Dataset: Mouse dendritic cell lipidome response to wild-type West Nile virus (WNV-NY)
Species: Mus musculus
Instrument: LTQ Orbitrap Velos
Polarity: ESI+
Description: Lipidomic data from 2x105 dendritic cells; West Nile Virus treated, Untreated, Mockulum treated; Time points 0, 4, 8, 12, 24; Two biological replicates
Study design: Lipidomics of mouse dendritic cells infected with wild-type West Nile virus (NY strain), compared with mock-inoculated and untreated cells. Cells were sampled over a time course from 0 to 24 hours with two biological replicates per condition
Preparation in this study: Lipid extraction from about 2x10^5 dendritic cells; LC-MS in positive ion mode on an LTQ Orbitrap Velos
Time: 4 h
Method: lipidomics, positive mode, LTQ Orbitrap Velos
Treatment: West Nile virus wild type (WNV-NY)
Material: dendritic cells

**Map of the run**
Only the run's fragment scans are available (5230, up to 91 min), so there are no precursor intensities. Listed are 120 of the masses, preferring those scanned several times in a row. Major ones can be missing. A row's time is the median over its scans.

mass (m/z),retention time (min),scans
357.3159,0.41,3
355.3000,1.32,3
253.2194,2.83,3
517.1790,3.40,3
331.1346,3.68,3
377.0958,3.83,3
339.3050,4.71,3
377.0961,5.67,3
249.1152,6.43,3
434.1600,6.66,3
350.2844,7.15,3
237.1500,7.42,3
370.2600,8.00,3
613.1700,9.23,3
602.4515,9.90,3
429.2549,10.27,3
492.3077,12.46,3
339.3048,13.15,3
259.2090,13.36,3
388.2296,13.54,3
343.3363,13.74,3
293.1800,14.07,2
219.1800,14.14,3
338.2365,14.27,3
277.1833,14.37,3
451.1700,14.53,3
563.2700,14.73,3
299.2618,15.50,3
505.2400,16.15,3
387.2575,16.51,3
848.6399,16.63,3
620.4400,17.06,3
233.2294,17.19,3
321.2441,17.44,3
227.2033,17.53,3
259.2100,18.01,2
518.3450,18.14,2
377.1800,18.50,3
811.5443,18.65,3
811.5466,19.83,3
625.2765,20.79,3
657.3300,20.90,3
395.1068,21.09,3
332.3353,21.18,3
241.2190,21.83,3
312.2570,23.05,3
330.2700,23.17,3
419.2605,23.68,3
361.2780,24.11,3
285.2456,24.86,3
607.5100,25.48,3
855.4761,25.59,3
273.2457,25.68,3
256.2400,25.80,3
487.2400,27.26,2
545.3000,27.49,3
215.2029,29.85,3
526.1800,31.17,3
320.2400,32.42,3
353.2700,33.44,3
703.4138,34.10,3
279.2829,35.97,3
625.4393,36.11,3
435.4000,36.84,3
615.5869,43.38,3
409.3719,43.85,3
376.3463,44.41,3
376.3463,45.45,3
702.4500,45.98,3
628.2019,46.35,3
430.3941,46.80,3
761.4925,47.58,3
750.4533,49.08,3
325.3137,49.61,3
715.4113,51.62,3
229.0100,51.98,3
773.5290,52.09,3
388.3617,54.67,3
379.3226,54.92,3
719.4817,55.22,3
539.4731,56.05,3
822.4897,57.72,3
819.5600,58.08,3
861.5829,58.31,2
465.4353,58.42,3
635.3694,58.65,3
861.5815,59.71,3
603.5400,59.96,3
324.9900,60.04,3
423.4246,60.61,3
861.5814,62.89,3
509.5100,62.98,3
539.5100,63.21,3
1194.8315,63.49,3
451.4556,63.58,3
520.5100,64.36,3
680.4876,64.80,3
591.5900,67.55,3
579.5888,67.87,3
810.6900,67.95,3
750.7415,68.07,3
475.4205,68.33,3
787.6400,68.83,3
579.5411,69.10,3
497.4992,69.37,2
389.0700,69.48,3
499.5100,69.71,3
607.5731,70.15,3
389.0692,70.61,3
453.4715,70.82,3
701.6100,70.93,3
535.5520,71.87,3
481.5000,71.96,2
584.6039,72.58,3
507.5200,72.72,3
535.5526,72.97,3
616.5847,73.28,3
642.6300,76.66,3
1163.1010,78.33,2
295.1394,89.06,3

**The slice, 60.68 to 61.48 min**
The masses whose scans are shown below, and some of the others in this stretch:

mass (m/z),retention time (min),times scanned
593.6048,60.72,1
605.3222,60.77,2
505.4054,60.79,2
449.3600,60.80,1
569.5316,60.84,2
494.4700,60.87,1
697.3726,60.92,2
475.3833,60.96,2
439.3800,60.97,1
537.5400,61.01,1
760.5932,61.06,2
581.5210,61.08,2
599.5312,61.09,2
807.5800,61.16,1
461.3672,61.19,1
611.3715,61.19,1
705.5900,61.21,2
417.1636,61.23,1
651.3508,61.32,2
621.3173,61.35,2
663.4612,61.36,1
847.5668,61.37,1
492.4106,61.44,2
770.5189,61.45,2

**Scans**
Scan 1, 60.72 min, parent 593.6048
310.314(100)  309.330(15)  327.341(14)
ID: Likely CCCCCCCCCCCCCCCCCC(=O)NCCNC(=O)CCCCCCCCCCCCCCCCC or a close isomer (C38H76N2O2, [M+H]+). Confidence 0.75. Likely class: Fatty Acyls.
Peak assignments:
309.330 = C20H41N2+
310.314 = C20H40NO+
327.341 = C20H43N2O+

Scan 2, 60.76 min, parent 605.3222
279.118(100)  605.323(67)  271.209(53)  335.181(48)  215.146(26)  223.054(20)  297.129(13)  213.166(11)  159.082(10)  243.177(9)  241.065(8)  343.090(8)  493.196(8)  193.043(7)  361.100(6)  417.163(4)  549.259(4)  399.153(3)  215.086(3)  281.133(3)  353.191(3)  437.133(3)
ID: [M+H]+ of C33H50O6P2: Bis (2,4-di-tert-butylphenyl) pentaerythritol diphosphite, CC(C)(C)c1ccc(OP2OCC3(CO2)COP(Oc2ccc(C(C)(C)C)cc2C(C)(C)C)OC3)c(C(C)(C)C)c1, or an isomer much like it. Confidence 0.91. Likely class: Benzene and substituted derivatives.
Chance of each structure for C33H50O6P2 [M+H]+:
Bis (2,4-di-tert-butylphenyl) pentaerythritol diphosphite, CC(C)(C)c1ccc(OP2OCC3(CO2)COP(Oc2ccc(C(C)(C)C)cc2C(C)(C)C)OC3)c(C(C)(C)C)c1: 41%
something else: 59%
Peak assignments:
159.082 = C11H11O+
213.166 = C16H21+
215.146 = C15H19O+
243.177 = C17H23O+
271.209 = C19H27O+
343.090 = C15H21O5P2+
361.100 = C15H23O6P2+
417.163 = C19H31O6P2+
493.196 = C25H35O6P2+
549.259 = C29H43O6P2+
605.323 = precursor

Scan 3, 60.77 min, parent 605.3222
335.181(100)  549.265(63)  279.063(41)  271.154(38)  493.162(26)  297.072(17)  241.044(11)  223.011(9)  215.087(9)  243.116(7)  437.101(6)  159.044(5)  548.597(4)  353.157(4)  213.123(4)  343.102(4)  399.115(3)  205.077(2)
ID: [M+H]+ of C33H50O6P2, probably Bis (2,4-di-tert-butylphenyl) pentaerythritol diphosphite, CC(C)(C)c1ccc(OP2OCC3(CO2)COP(Oc2ccc(C(C)(C)C)cc2C(C)(C)C)OC3)c(C(C)(C)C)c1. Confidence 0.73. Likely class: Benzene and substituted derivatives. A better scan would help confirm this.
Chance of each structure for C33H50O6P2 [M+H]+:
Bis (2,4-di-tert-butylphenyl) pentaerythritol diphosphite, CC(C)(C)c1ccc(OP2OCC3(CO2)COP(Oc2ccc(C(C)(C)C)cc2C(C)(C)C)OC3)c(C(C)(C)C)c1: 73%
something else: 27%
Peak assignments:
243.116 = C12H20O3P+
549.265 = C29H43O6P2+

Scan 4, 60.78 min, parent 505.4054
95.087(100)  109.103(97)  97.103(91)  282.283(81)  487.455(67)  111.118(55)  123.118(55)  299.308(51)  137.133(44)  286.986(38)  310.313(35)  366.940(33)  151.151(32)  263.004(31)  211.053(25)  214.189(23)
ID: Best ion formula, uncertain: C30H53N2O4+. A better scan would help confirm this. Confidence 0.70.
Peak assignments:
95.087 = C7H11+
97.103 = C7H13+
109.103 = C8H13+
111.118 = C8H15+
123.118 = C9H15+
137.133 = C10H17+
151.151 = C11H19+
282.283 = C18H36NO+
299.308 = C18H39N2O+
310.313 = C20H40NO+

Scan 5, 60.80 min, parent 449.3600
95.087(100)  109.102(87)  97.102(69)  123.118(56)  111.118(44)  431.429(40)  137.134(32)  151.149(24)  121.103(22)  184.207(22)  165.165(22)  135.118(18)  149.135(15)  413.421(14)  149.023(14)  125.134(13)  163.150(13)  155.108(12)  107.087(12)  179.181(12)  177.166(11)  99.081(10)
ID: Fragments with one fitting formula: 149.135 C11H17+, 125.134 C9H17+, 111.118 C8H15+, 97.102 C7H13+. Tentative formulas, best first: C23H49N2O6+, score 0.10.

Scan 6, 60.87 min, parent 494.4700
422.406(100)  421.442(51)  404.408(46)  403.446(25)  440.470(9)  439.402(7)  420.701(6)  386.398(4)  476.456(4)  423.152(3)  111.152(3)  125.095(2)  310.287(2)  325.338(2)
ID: Tentative formulas, best first: C30H60N3O2+, score 0.09.

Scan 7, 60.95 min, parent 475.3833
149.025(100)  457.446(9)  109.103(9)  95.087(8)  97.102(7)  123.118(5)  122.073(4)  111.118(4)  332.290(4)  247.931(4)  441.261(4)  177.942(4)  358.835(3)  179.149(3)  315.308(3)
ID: C30H51O4+; most likely C30H50O4 as [M+H]+. No structure assigned. Confidence 0.93. Likely class: Benzene and substituted derivatives.
Peak assignments:
95.087 = C7H11+
97.102 = C7H13+
109.103 = C8H13+
111.118 = C8H15+
123.118 = C9H15+
149.025 = C8H5O3+

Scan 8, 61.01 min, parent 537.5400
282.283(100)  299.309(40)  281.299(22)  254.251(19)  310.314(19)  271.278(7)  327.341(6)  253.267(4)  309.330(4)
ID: C34H69N2O2+; most likely C34H68N2O2 as [M+H]+. No structure assigned. Confidence 0.99. Likely class: Fatty Acyls.
Peak assignments:
254.251 = C16H32NO+
271.278 = C16H35N2O+
281.299 = C18H37N2+
282.283 = C18H36NO+
299.309 = C18H39N2O+
310.314 = C20H40NO+
327.341 = C20H43N2O+

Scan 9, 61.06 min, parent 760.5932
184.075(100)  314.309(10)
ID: C42H83NO8P+; most likely C42H82NO8P as [M+H]+. No structure assigned. Confidence 0.96. Likely class: Glycerophospholipids.
Peak assignments:
184.075 = C5H15NO4P+
314.309 = C19H40NO2+

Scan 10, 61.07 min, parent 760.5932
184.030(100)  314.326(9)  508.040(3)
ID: Best ion formula, uncertain: C42H83NO8P+. Confidence 0.69.

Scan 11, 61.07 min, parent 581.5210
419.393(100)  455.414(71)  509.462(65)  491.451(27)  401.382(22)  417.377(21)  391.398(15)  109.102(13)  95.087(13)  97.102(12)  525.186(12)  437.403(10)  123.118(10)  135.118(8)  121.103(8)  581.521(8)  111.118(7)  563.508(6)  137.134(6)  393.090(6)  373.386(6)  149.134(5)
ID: Best ion formula, uncertain: C36H69O5+. Confidence 0.65.
Peak assignments:
95.087 = C7H11+
97.102 = C7H13+
109.102 = C8H13+
111.118 = C8H15+
121.103 = C9H13+
123.118 = C9H15+
135.118 = C10H15+
137.134 = C10H17+
149.134 = C11H17+
373.386 = C27H49+
391.398 = C27H51O+
419.393 = C28H51O2+
437.403 = C28H53O3+
455.414 = C28H55O4+
491.451 = C32H59O3+
509.462 = C32H61O4+
563.508 = C36H67O4+
581.521 = precursor

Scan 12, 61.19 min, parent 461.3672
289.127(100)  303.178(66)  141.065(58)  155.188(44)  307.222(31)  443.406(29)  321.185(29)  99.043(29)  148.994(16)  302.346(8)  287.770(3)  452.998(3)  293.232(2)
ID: Best ion formula, uncertain: C29H49O4+. A better scan would help confirm this. Some main peaks are unassigned, so the spectrum may be mixed.

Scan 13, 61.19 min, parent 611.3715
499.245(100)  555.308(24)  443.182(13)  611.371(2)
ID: Best ion formula, uncertain: C40H52O3P+. Confidence 0.66. Likely class: Benzene and substituted derivatives.
Chance of each structure for C40H51O3P [M+H]+:
CC(C)(C)c1ccc(OP(Oc2ccc(-c3ccccc3)cc2)Oc2ccc(C(C)(C)C)cc2C(C)(C)C)c(C(C)(C)C)c1 (in silico): 10%
something else: 90%
Peak assignments:
443.182 = C28H28O3P+
499.245 = C32H36O3P+
555.308 = C36H44O3P+
611.371 = precursor

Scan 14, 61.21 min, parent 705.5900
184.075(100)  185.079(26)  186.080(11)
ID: Tentative formulas, best first: C39H82N2O6P+, score 0.09.

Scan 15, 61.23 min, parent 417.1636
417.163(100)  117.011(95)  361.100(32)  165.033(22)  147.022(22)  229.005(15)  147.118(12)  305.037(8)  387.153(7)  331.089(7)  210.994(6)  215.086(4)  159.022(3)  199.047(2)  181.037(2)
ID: [M+H]+ of C19H30O6P2; a weak lead is CC(C)(C)c1ccc(OP2OCC3(COP(O)OC3)CO2)c(C(C)(C)C)c1 or something close to it. Confidence 0.52.
Chance of each structure for C19H30O6P2 [M+H]+:
CC(C)(C)c1ccc(OP2OCC3(COP(O)OC3)CO2)c(C(C)(C)C)c1: 35%
CC(C)(C)c1cccc(C(C)(C)C)c1OP1OCC2(COP(O)OC2)CO1 (in silico): 3%
something else: 62%
Peak assignments:
147.022 = C5H8O3P+
147.118 = C11H15+
305.037 = C11H15O6P2+
331.089 = C14H21O5P2+
361.100 = C15H23O6P2+
387.153 = C18H29O5P2+
417.163 = precursor

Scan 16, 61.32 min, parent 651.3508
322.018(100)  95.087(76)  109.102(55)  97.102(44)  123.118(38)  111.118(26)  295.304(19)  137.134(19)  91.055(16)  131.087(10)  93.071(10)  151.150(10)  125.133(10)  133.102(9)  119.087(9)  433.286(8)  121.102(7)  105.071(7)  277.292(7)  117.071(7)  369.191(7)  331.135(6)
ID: Fragments with one fitting formula: 125.133 C9H17+, 111.118 C8H15+, 97.102 C7H13+.

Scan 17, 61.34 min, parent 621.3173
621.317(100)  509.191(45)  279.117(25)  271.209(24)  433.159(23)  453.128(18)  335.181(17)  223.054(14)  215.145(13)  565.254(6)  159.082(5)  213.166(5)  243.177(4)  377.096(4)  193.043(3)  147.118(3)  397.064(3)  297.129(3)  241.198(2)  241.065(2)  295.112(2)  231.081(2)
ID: C33H51O7P2+; most likely C33H50O7P2 as [M+H]+. No structure assigned. Confidence 0.96. Likely class: Benzene and substituted derivatives.
Peak assignments:
147.118 = C11H15+
159.082 = C11H11O+
213.166 = C16H21+
215.145 = C15H19O+
241.198 = C18H25+
243.177 = C17H23O+
271.209 = C19H27O+
377.096 = C15H23O7P2+
397.064 = C17H19O7P2+
433.159 = C19H31O7P2+
453.128 = C21H27O7P2+
509.191 = C25H35O7P2+
565.254 = C29H43O7P2+
621.317 = precursor

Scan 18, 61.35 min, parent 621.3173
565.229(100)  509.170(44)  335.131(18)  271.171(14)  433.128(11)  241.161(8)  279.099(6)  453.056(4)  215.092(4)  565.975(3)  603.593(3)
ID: The ion is C33H51O7P2+. A better scan would help confirm this. Some main peaks are unassigned, so the spectrum may be mixed.

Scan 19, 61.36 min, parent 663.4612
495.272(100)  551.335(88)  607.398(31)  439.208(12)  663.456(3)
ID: [M+H]+ of C42H63O4P, probably Tris(2,4-di-tert-butylphenyl)phosphate, CC(C)(C)c1ccc(OP(=O)(Oc2ccc(C(C)(C)C)cc2C(C)(C)C)Oc2ccc(C(C)(C)C)cc2C(C)(C)C)c(C(C)(C)C)c1. Confidence 0.80. Likely class: Organic phosphoric acids and derivatives.
Chance of each structure for C42H63O4P [M+H]+:
Tris(2,4-di-tert-butylphenyl)phosphate, CC(C)(C)c1ccc(OP(=O)(Oc2ccc(C(C)(C)C)cc2C(C)(C)C)Oc2ccc(C(C)(C)C)cc2C(C)(C)C)c(C(C)(C)C)c1: 80%
tris(3,5-ditert-butylphenyl) phosphate, CC(C)(C)c1cc(OP(=O)(Oc2cc(C(C)(C)C)cc(C(C)(C)C)c2)Oc2cc(C(C)(C)C)cc(C(C)(C)C)c2)cc(C(C)(C)C)c1: 4%
something else: 16%
Peak assignments:
439.208 = C26H32O4P+
495.272 = C30H40O4P+
551.335 = C34H48O4P+
607.398 = C38H56O4P+
663.456 = precursor

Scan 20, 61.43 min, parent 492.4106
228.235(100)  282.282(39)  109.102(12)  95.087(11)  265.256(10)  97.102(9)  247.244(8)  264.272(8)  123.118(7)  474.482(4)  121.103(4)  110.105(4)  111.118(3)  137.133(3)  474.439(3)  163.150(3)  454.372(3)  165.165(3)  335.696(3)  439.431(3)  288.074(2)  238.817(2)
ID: Fragments with one fitting formula: 97.102 C7H13+. Tentative formulas, best first: C30H54NO4+, score 0.28; C27H58NO4S+, score 0.11.

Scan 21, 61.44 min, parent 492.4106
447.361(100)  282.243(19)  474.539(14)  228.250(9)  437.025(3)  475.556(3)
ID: Best ion formula, uncertain: C30H54NO4+. Another ion of the same compound would help confirm this. Some main peaks are unassigned, so the spectrum may be mixed.

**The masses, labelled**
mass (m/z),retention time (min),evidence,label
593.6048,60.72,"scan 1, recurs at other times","likely CCCCCCCCCCCCCCCCCC(=O)NCCNC(=O)CCCCCCCCCCCCCCCCC or an isomer, C38H76N2O2 [M+H]+, usually a lab contaminant (perhaps background, or a peak's tail)"
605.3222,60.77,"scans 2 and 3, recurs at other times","Bis (2,4-di-tert-butylphenyl) pentaerythritol diphosphite or an isomer, C33H50O6P2 [M+H]+, usually a lab contaminant (perhaps background, or a peak's tail)"
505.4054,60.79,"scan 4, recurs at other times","tentatively C30H53N2O4+ (perhaps background, or a peak's tail)"
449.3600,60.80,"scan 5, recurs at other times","unlabelled (perhaps background, or a peak's tail)"
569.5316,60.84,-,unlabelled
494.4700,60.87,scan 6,unlabelled
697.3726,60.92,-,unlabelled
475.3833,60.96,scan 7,probably C30H50O4 [M+H]+
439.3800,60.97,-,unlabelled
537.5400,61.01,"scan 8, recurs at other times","probably C34H68N2O2 [M+H]+ (perhaps background, or a peak's tail)"
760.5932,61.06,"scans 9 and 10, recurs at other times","probably C42H82NO8P [M+H]+ (perhaps background, or a peak's tail)"
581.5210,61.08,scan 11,tentatively C36H69O5+
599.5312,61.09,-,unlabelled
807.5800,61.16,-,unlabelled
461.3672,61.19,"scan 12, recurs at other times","tentatively C29H49O4+ (the spectrum may be mixed) (perhaps background, or a peak's tail)"
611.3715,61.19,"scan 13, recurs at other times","tentatively C40H52O3P+ (perhaps background, or a peak's tail)"
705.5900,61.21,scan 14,unlabelled
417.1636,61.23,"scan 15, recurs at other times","tentatively CC(C)(C)c1ccc(OP2OCC3(COP(O)OC3)CO2)c(C(C)(C)C)c1 or an isomer, C19H30O6P2 [M+H]+, usually a lab contaminant (perhaps background, or a peak's tail)"
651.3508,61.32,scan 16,unlabelled
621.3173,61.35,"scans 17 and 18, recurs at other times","probably C33H50O7P2 [M+H]+ (perhaps background, or a peak's tail)"
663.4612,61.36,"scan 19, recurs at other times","likely Tris(2,4-di-tert-butylphenyl)phosphate, C42H63O4P [M+H]+, usually a lab contaminant (perhaps background, or a peak's tail)"
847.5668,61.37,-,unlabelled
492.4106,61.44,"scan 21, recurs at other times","tentatively C30H54NO4+ (the spectrum may be mixed) (perhaps background, or a peak's tail)"
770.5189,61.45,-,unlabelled